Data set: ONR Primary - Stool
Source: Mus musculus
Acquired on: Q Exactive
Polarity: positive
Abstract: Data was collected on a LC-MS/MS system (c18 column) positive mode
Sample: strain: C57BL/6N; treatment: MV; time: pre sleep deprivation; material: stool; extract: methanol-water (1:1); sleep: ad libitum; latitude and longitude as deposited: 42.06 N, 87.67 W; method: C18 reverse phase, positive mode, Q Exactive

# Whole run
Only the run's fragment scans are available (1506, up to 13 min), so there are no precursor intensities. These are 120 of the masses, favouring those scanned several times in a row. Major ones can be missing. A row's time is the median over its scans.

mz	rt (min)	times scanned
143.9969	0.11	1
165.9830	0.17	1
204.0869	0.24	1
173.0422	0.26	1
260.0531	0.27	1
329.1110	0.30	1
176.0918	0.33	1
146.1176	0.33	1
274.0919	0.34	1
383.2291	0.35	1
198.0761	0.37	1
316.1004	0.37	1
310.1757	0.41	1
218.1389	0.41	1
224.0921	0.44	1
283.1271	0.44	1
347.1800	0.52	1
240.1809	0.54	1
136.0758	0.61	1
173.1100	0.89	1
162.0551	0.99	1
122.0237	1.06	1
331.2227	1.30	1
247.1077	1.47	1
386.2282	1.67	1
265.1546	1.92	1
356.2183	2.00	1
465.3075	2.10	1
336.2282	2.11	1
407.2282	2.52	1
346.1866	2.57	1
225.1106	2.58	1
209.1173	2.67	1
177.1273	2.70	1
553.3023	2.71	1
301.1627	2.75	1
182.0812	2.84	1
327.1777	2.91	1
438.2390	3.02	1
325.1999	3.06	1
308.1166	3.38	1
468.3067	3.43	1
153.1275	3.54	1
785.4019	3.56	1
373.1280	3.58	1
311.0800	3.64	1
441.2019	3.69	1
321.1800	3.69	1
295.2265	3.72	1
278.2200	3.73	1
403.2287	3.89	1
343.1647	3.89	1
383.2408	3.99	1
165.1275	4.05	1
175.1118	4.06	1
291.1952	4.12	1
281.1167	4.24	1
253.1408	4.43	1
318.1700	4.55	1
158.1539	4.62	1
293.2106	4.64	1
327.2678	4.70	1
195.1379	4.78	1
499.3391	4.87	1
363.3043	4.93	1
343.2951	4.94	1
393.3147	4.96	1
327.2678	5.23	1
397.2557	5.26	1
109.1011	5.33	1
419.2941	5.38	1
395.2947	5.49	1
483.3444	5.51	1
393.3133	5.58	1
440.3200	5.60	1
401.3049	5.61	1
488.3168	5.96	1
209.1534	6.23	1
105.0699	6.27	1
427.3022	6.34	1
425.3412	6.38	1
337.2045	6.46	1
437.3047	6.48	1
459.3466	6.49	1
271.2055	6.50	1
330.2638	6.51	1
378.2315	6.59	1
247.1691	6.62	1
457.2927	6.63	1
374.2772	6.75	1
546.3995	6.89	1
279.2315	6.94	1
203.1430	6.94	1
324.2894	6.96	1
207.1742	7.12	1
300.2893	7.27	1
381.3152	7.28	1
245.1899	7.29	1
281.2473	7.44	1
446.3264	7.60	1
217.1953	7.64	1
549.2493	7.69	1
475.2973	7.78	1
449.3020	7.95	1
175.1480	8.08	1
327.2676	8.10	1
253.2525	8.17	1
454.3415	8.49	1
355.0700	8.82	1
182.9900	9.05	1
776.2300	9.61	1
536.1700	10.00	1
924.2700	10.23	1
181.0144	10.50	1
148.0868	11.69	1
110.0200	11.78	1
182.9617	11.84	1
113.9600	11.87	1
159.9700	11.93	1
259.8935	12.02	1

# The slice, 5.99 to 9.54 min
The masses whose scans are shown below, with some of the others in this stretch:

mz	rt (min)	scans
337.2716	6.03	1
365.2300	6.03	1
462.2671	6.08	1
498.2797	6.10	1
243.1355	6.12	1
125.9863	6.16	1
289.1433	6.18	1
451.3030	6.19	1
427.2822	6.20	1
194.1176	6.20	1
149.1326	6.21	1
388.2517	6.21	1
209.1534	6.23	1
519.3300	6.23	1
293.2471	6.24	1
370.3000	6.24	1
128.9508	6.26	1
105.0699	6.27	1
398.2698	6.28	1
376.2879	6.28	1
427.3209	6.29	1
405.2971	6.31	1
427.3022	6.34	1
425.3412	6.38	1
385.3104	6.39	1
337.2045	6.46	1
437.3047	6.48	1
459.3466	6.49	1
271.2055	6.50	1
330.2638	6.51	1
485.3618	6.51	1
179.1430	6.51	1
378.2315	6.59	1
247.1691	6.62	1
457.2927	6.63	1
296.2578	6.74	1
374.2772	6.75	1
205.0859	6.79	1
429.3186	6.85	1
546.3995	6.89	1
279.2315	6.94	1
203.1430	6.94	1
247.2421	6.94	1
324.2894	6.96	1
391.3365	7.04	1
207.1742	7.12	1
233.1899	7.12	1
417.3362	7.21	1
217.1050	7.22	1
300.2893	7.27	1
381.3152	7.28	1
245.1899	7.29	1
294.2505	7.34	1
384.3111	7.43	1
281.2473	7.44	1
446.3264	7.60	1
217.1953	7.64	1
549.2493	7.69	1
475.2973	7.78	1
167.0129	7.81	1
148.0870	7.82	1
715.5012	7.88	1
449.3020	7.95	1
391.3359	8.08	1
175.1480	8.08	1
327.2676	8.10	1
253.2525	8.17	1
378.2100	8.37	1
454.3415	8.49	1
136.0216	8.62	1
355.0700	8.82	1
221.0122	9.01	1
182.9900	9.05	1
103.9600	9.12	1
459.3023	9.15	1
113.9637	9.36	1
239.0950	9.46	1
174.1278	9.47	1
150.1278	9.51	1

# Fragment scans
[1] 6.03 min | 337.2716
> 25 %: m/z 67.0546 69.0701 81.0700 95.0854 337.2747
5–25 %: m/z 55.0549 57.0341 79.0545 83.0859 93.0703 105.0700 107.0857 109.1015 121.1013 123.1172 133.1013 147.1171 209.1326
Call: A weak lead: MG 18:2, C21H38O4, [M+H-H2O]+. Confidence 0.54.
Peaks:
- 55.0549 C4H7+
- 57.0341 C3H5O+
- 67.0546 C5H7+
- 69.0701 C5H9+
- 79.0545 C6H7+
- 81.0700 C6H9+
- 83.0859 C6H11+
- 93.0703 C7H9+
- 95.0854 C7H11+
- 105.0700 C8H9+
- 107.0857 C8H11+
- 109.1015 C8H13+
- 121.1013 C9H13+
- 123.1172 C9H15+
- 133.1013 C10H13+
- 147.1171 C11H15+ (loss of C10H22O3)
- 337.2747 C21H37O3+ (precursor)

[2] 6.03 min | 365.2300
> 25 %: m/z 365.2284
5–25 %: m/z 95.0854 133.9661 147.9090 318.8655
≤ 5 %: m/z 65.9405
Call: Best ion formula, uncertain: C19H34NaO5+. A better scan would help confirm this.

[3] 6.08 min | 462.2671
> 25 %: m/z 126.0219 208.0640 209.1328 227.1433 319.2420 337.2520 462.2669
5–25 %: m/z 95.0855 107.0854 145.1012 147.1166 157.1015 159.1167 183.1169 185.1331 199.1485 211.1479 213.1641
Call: Best ion formula, uncertain: C26H40NO4S+. Confidence 0.64.
Peaks:
- 95.0855 C7H11+
- 107.0854 C8H11+
- 126.0219 C2H8NO3S+
- 145.1012 C11H13+
- 147.1166 C11H15+
- 157.1015 C12H13+
- 159.1167 C12H15+
- 183.1169 C14H15+
- 185.1331 C14H17+
- 199.1485 C15H19+
- 208.0640 C7H14NO4S+
- 209.1328 C16H17+
- 211.1479 C16H19+
- 213.1641 C16H21+
- 227.1433 C16H19O+
- 319.2420 C24H31+
- 337.2520 C24H33O+ (loss of C2H7NO3S)
- 462.2669 C26H40NO4S+ (precursor)

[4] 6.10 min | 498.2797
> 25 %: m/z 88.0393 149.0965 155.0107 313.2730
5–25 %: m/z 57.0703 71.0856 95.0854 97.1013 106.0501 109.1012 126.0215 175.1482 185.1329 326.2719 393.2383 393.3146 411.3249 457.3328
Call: A weak lead: LPS 16:0, C22H44NO9P, [M+H]+. A better scan would help confirm this. Confidence 0.66.
Peaks:
- 57.0703 C4H9+
- 71.0856 C5H11+
- 88.0393 C3H6NO2+
- 95.0854 C7H11+
- 97.1013 C7H13+
- 106.0501 C3H8NO3+
- 109.1012 C8H13+
- 149.0965 C10H13O+
- 155.0107 C3H8O5P+
- 175.1482 C13H19+
- 185.1329 C14H17+
- 313.2730 C19H37O3+ (loss of C3H8NO6P)
- 393.2383 C19H38O6P+ (loss of C3H7NO3)

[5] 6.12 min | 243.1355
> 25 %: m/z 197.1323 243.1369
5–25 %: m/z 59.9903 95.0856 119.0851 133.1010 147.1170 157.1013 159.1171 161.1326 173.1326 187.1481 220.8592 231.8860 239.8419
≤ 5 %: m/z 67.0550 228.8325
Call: The ion is C14H20NaO2+. This ion alone may not settle the call. Confidence 0.98.
Peaks:
- 67.0550 C5H7+ (loss of C9H13NaO2)
- 95.0856 C7H11+ (loss of C7H9NaO2)
- 119.0851 C9H11+ (loss of C5H9NaO2)
- 133.1010 C10H13+ (loss of C4H7NaO2)
- 147.1170 C11H15+ (loss of C3H5NaO2)
- 157.1013 C12H13+
- 159.1171 C12H15+ (loss of C2H5NaO2)
- 161.1326 C12H17+ (loss of C2H3NaO2)
- 173.1326 C13H17+ (loss of CH3NaO2)
- 243.1369 C14H20NaO2+ (precursor)

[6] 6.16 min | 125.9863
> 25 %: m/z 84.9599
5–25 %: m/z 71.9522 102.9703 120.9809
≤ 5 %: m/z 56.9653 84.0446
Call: Likely calcium adduct ion: CaC3H4NO2+. Confidence 0.65.

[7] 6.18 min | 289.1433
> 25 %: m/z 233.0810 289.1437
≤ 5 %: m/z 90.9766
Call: The ion is C17H21O4+. A better scan would help confirm this. Confidence 0.91.
Peaks:
- 233.0810 C13H13O4+ (loss of C4H8)
- 289.1437 C17H21O4+ (precursor)

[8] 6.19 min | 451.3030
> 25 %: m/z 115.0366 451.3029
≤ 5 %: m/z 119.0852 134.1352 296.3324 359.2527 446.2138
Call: Best ion formula, uncertain: C24H44NaO6+. Confidence 0.73.
Chance of each structure for C24H44O6 [M+Na]+:
- Sorbitan monooleate, CCCCCCCCC=CCCCCCCCC(=O)OCC(O)C1OCC(O)C1O: 0.07
- Triheptanoin, CCCCCCC(=O)OCC(COC(=O)CCCCCC)OC(=O)CCCCCC: 0.03
- none of these: 0.90
Peaks:
- 115.0366 C3H8NaO3+
- 119.0852 C9H11+
- 451.3029 C24H44NaO6+ (precursor)

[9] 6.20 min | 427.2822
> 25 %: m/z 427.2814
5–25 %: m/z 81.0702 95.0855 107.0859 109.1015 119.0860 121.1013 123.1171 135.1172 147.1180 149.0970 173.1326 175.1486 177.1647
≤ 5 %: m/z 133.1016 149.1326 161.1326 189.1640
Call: Best ion formula, uncertain: C25H40NaO4+. Confidence 0.50.
Peaks:
- 81.0702 C6H9+
- 95.0855 C7H11+
- 107.0859 C8H11+
- 109.1015 C8H13+
- 119.0860 C9H11+
- 121.1013 C9H13+
- 123.1171 C9H15+
- 133.1016 C10H13+
- 135.1172 C10H15+
- 149.0970 C10H13O+
- 149.1326 C11H17+
- 161.1326 C12H17+
- 173.1326 C13H17+
- 175.1486 C13H19+
- 177.1647 C13H21+
- 189.1640 C14H21+
- 427.2814 C25H40NaO4+ (precursor)

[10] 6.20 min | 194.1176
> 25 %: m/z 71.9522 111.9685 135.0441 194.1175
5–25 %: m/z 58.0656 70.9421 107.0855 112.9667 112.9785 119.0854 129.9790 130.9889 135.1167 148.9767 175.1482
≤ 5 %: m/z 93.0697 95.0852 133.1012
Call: Likely formula C11H16NO2 ([M]+, ion C11H16NO2+).

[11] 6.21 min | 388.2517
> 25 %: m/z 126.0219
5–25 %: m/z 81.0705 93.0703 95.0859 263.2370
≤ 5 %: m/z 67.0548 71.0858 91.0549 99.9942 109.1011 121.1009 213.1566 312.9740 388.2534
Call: Probably FA 18:2 amide of taurine, C20H37NO4S, as [M+H]+. Confidence 0.80.
Peaks:
- 81.0705 C6H9+
- 93.0703 C7H9+
- 95.0859 C7H11+
- 126.0219 C2H8NO3S+
- 263.2370 C18H31O+ (loss of C2H7NO3S)
- 388.2534 C20H38NO4S+ (precursor)

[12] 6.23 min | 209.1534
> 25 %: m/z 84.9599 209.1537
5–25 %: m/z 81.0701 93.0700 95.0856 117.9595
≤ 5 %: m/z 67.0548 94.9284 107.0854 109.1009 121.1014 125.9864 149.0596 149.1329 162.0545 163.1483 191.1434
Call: The ion is C13H21O2+. Confidence 0.99.
Peaks:
- 67.0548 C5H7+ (loss of C8H14O2)
- 81.0701 C6H9+ (loss of C7H12O2)
- 93.0700 C7H9+ (loss of C6H12O2)
- 95.0856 C7H11+ (loss of C6H10O2)
- 107.0854 C8H11+ (loss of C5H10O2)
- 109.1009 C8H13+ (loss of C5H8O2)
- 121.1014 C9H13+ (loss of C4H8O2)
- 149.1329 C11H17+ (loss of C2H4O2)
- 163.1483 C12H19+ (loss of CH2O2)
- 191.1434 C13H19O+ (loss of H2O)
- 209.1537 C13H21O2+ (precursor)

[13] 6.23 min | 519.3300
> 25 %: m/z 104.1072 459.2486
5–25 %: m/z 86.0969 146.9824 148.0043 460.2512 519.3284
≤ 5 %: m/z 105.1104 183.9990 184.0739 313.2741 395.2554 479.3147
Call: Fragments with one fitting formula: 104.1072 C5H14NO+, 86.0969 C5H12N+. Often a marker: 104.1072 (choline); isomers are possible. No confident formula. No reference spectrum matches.

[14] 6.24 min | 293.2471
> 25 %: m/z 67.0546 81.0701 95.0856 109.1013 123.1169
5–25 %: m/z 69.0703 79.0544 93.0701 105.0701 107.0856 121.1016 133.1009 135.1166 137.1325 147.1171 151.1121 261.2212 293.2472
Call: A weak lead: FA 18:3 methyl ester, C19H32O2, [M+H]+. Confidence 0.84.
Peaks:
- 67.0546 C5H7+
- 69.0703 C5H9+
- 79.0544 C6H7+
- 81.0701 C6H9+
- 93.0701 C7H9+
- 95.0856 C7H11+ (loss of C12H22O2)
- 105.0701 C8H9+ (loss of C11H24O2)
- 107.0856 C8H11+ (loss of C11H22O2)
- 109.1013 C8H13+ (loss of C11H20O2)
- 121.1016 C9H13+ (loss of C10H20O2)
- 123.1169 C9H15+ (loss of C10H18O2)
- 133.1009 C10H13+ (loss of C9H20O2)
- 135.1166 C10H15+ (loss of C9H18O2)
- 137.1325 C10H17+ (loss of C9H16O2)
- 147.1171 C11H15+ (loss of C8H18O2)
- 151.1121 C10H15O+ (loss of C9H18O)
- 261.2212 C18H29O+ (loss of CH4O)
- 293.2472 C19H33O2+ (precursor)

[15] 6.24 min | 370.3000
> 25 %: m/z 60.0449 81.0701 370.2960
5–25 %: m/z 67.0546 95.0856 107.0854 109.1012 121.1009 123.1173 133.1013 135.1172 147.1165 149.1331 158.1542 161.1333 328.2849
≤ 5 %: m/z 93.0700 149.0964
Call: Fragments with one fitting formula: 161.1333 C12H17+, 158.1542 C9H20NO+, 149.1331 C11H17+, 149.0964 C10H13O+, 147.1165 C11H15+, 135.1172 C10H15+, 133.1013 C10H13+, 123.1173 C9H15+, 121.1009 C9H13+, 109.1012 C8H13+, 107.0854 C8H11+, 95.0856 C7H11+, 93.0700 C7H9+, 81.0701 C6H9+, 67.0546 C5H7+, 60.0449 C2H6NO+. No confident formula. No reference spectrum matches.

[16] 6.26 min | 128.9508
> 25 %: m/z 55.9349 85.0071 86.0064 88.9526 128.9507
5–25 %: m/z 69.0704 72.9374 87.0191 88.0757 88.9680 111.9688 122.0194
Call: Reads as inorganic or metal-containing ion. Confidence 0.80.

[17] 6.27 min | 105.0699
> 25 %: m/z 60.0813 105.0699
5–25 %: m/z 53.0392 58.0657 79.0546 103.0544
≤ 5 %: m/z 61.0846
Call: Best ion formula, uncertain: C8H9+.

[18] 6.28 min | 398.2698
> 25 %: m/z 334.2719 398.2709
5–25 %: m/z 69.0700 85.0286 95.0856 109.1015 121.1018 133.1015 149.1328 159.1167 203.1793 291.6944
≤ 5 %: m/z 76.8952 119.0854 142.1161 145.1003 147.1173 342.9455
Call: Likely formula C20H41NO3S ([M+Na]+, ion C20H41NNaO3S+). This ion alone may not settle the call. Confidence 0.80.
Peaks:
- 69.0700 C5H9+
- 85.0286 C4H5O2+
- 95.0856 C7H11+
- 109.1015 C8H13+
- 119.0854 C9H11+
- 121.1018 C9H13+
- 133.1015 C10H13+
- 145.1003 C11H13+
- 147.1173 C11H15+
- 149.1328 C11H17+
- 159.1167 C12H15+
- 203.1793 C15H23+
- 334.2719 C19H37NNaO2+ (loss of CH4OS)
- 398.2709 C20H41NNaO3S+ (precursor)

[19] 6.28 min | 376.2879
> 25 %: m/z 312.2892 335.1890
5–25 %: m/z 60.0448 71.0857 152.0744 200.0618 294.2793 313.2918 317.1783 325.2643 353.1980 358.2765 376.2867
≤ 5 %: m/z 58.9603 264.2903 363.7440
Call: Comes out with scan 18, and the two masses fit one molecule, C20H41NO3S, as [M+Na]+ there and [M+H]+ here. That would make the ion C20H42NO3S+.
Peaks:
- 60.0448 C2H6NO+
- 71.0857 C5H11+
- 152.0744 C5H14NO2S+
- 294.2793 C19H36NO+
- 312.2892 C19H38NO2+ (loss of CH4OS)
- 358.2765 C20H40NO2S+ (loss of H2O)
- 376.2867 C20H42NO3S+ (precursor)

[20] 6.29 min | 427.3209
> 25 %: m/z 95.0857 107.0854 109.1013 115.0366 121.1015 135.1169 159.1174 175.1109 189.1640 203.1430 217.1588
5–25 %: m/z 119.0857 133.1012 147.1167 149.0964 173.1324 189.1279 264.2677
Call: Fragments with one fitting formula: 173.1324 C13H17+, 159.1174 C12H15+, 149.0964 C10H13O+, 147.1167 C11H15+, 135.1169 C10H15+, 133.1012 C10H13+, 121.1015 C9H13+, 119.0857 C9H11+, 109.1013 C8H13+, 107.0854 C8H11+, 95.0857 C7H11+. No confident formula. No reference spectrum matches.

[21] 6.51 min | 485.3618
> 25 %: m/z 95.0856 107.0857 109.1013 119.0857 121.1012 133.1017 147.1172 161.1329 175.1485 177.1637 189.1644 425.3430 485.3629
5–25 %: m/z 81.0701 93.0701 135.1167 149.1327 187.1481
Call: The ion is C31H49O4+. Confidence 1.00. Class: Prenol lipids.
Peaks:
- 81.0701 C6H9+
- 93.0701 C7H9+
- 95.0856 C7H11+
- 107.0857 C8H11+
- 109.1013 C8H13+
- 119.0857 C9H11+
- 121.1012 C9H13+
- 133.1017 C10H13+
- 135.1167 C10H15+
- 147.1172 C11H15+
- 149.1327 C11H17+
- 161.1329 C12H17+
- 175.1485 C13H19+
- 177.1637 C13H21+
- 187.1481 C14H19+
- 189.1644 C14H21+
- 425.3430 C29H45O2+ (loss of C2H4O2)
- 485.3629 C31H49O4+ (precursor)

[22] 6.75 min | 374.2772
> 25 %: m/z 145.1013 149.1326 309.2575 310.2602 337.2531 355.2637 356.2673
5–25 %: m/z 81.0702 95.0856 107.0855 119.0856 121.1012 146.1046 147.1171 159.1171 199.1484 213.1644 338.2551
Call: Precursor loses H2O to 356.2673. Fragments with one fitting formula: 159.1171 C12H15+, 149.1326 C11H17+, 147.1171 C11H15+, 145.1013 C11H13+, 121.1012 C9H13+, 119.0856 C9H11+, 107.0855 C8H11+, 95.0856 C7H11+, 81.0702 C6H9+. No confident formula. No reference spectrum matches.

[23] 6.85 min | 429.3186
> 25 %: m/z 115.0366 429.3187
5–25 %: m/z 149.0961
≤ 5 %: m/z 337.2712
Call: Likely formula C22H46O6 ([M+Na]+, ion C22H46NaO6+). Confidence 0.96.
Peaks:
- 115.0366 C3H8NaO3+
- 149.0961 C10H13O+
- 337.2712 C19H38NaO3+ (loss of C3H8O3)
- 429.3187 C22H46NaO6+ (precursor)

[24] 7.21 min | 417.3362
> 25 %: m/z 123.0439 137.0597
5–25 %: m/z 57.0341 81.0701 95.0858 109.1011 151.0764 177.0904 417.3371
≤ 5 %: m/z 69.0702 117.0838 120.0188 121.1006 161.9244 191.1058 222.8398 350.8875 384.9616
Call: The ion is C27H45O3+. Confidence 0.95.
Peaks:
- 57.0341 C3H5O+
- 81.0701 C6H9+
- 95.0858 C7H11+
- 109.1011 C8H13+
- 121.1006 C9H13+
- 123.0439 C7H7O2+
- 137.0597 C8H9O2+
- 151.0764 C9H11O2+
- 177.0904 C11H13O2+
- 417.3371 C27H45O3+ (precursor)

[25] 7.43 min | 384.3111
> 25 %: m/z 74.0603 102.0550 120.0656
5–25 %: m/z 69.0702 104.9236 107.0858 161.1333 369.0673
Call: FA 18:1 amide of threonine, C22H41NO4, [M+H]+ (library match). The isomer FA 18:1 amide of homoserine fits about as well. Belongs to N-acyl amide.
Peaks:
- 69.0702 C5H9+
- 74.0603 C3H8NO+
- 102.0550 C4H8NO2+
- 107.0858 C8H11+
- 120.0656 C4H10NO3+

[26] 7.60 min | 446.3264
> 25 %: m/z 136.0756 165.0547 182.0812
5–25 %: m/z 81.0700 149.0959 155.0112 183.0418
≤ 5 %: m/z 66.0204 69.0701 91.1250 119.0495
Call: The ion is C27H44NO4+. Confidence 1.00.
Peaks:
- 69.0701 C5H9+
- 81.0700 C6H9+
- 119.0495 C8H7O+
- 136.0756 C8H10NO+
- 149.0959 C10H13O+
- 165.0547 C9H9O3+
- 182.0812 C9H12NO3+

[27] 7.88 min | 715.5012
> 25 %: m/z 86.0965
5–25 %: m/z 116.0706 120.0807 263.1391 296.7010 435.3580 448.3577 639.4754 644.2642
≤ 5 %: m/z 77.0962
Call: Likely formula C40H66N4O7 ([M+H]+, ion C40H67N4O7+). Confidence 0.93. Class: Polypeptides.
Peaks:
- 86.0965 C5H12N+
- 116.0706 C5H10NO2+
- 120.0807 C8H10N+
- 263.1391 C14H19N2O3+
- 435.3580 C26H47N2O3+
- 448.3577 C31H46NO+
- 639.4754 C39H63N2O5+ (loss of CH4N2O2)

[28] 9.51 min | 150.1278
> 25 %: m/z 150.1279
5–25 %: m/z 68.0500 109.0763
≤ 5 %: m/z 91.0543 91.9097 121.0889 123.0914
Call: The ion is C10H16N+. Confidence 0.97.
Peaks:
- 68.0500 C4H6N+ (loss of C6H10)
- 91.0543 C7H7+ (loss of C3H9N)
- 121.0889 C8H11N+•
- 150.1279 C10H16N+ (precursor)

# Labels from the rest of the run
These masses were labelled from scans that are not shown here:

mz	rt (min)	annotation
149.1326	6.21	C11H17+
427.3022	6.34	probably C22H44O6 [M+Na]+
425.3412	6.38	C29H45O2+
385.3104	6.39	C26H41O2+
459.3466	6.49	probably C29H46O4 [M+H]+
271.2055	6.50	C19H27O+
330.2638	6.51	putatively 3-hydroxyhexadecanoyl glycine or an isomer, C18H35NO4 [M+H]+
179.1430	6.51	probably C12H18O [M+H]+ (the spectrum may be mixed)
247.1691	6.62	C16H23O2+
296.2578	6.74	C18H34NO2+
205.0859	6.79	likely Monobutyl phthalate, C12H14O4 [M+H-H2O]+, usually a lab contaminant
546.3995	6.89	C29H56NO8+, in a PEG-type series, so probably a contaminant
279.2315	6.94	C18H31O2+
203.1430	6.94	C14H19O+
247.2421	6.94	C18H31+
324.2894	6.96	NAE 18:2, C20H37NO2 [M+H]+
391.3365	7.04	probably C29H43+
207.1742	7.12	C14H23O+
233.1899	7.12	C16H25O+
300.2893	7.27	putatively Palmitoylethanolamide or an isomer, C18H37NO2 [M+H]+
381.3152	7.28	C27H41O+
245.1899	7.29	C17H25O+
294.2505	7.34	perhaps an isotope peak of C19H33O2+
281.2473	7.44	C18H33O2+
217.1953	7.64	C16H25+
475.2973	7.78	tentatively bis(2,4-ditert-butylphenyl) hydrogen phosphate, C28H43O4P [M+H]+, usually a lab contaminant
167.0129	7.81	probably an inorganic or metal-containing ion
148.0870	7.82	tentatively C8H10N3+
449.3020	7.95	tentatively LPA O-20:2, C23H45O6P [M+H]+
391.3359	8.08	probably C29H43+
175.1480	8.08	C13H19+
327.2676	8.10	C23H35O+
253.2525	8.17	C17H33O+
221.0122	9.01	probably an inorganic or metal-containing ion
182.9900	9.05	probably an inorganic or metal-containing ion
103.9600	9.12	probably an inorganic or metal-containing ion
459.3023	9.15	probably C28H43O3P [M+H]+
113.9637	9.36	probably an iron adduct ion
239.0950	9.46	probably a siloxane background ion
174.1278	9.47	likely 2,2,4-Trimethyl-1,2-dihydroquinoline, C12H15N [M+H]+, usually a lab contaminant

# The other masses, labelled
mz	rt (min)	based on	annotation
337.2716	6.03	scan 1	tentatively MG 18:2, C21H38O4 [M+H-H2O]+
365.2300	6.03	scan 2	tentatively C19H34NaO5+
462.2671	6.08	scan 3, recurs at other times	tentatively C26H40NO4S+ (perhaps background, or a peak's tail)
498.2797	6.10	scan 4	tentatively LPS 16:0, C22H44NO9P [M+H]+
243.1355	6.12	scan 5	probably C14H20NaO2+
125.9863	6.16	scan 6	probably a calcium adduct ion
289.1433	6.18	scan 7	probably C17H21O4+
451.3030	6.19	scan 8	tentatively C24H44NaO6+
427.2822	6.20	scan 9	tentatively C25H40NaO4+
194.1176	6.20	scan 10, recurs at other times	probably C11H16NO2 [M]+ (perhaps background, or a peak's tail)
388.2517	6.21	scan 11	likely FA 18:2 amide of taurine, C20H37NO4S [M+H]+
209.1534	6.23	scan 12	C13H21O2+
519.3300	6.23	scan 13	unknown
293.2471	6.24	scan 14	tentatively FA 18:3 methyl ester, C19H32O2 [M+H]+
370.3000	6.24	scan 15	unknown
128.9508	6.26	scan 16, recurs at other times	probably an inorganic or metal-containing ion (perhaps background, or a peak's tail)
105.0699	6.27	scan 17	tentatively C8H9+
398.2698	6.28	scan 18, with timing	probably [M+Na]+ of the molecule that gives 376.2879 (C20H41NO3S)
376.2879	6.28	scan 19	probably C20H41NO3S [M+H]+
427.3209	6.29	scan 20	unknown
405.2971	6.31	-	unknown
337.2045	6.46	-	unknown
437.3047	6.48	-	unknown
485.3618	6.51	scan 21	C31H49O4+
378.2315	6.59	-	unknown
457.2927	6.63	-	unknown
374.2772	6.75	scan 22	unknown
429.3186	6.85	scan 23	probably C22H46O6 [M+Na]+
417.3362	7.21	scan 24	C27H45O3+
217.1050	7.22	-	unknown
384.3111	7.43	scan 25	putatively FA 18:1 amide of threonine or an isomer, C22H41NO4 [M+H]+
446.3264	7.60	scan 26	C27H44NO4+
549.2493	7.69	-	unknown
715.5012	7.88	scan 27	probably C40H66N4O7 [M+H]+
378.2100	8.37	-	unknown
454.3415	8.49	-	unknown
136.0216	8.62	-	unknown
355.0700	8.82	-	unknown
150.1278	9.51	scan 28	C10H16N+

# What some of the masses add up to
- At 6.28 min, 2 masses probably come from one molecule, C20H41NO3S: 376.2879 [M+H]+ and 398.2698 [M+Na]+.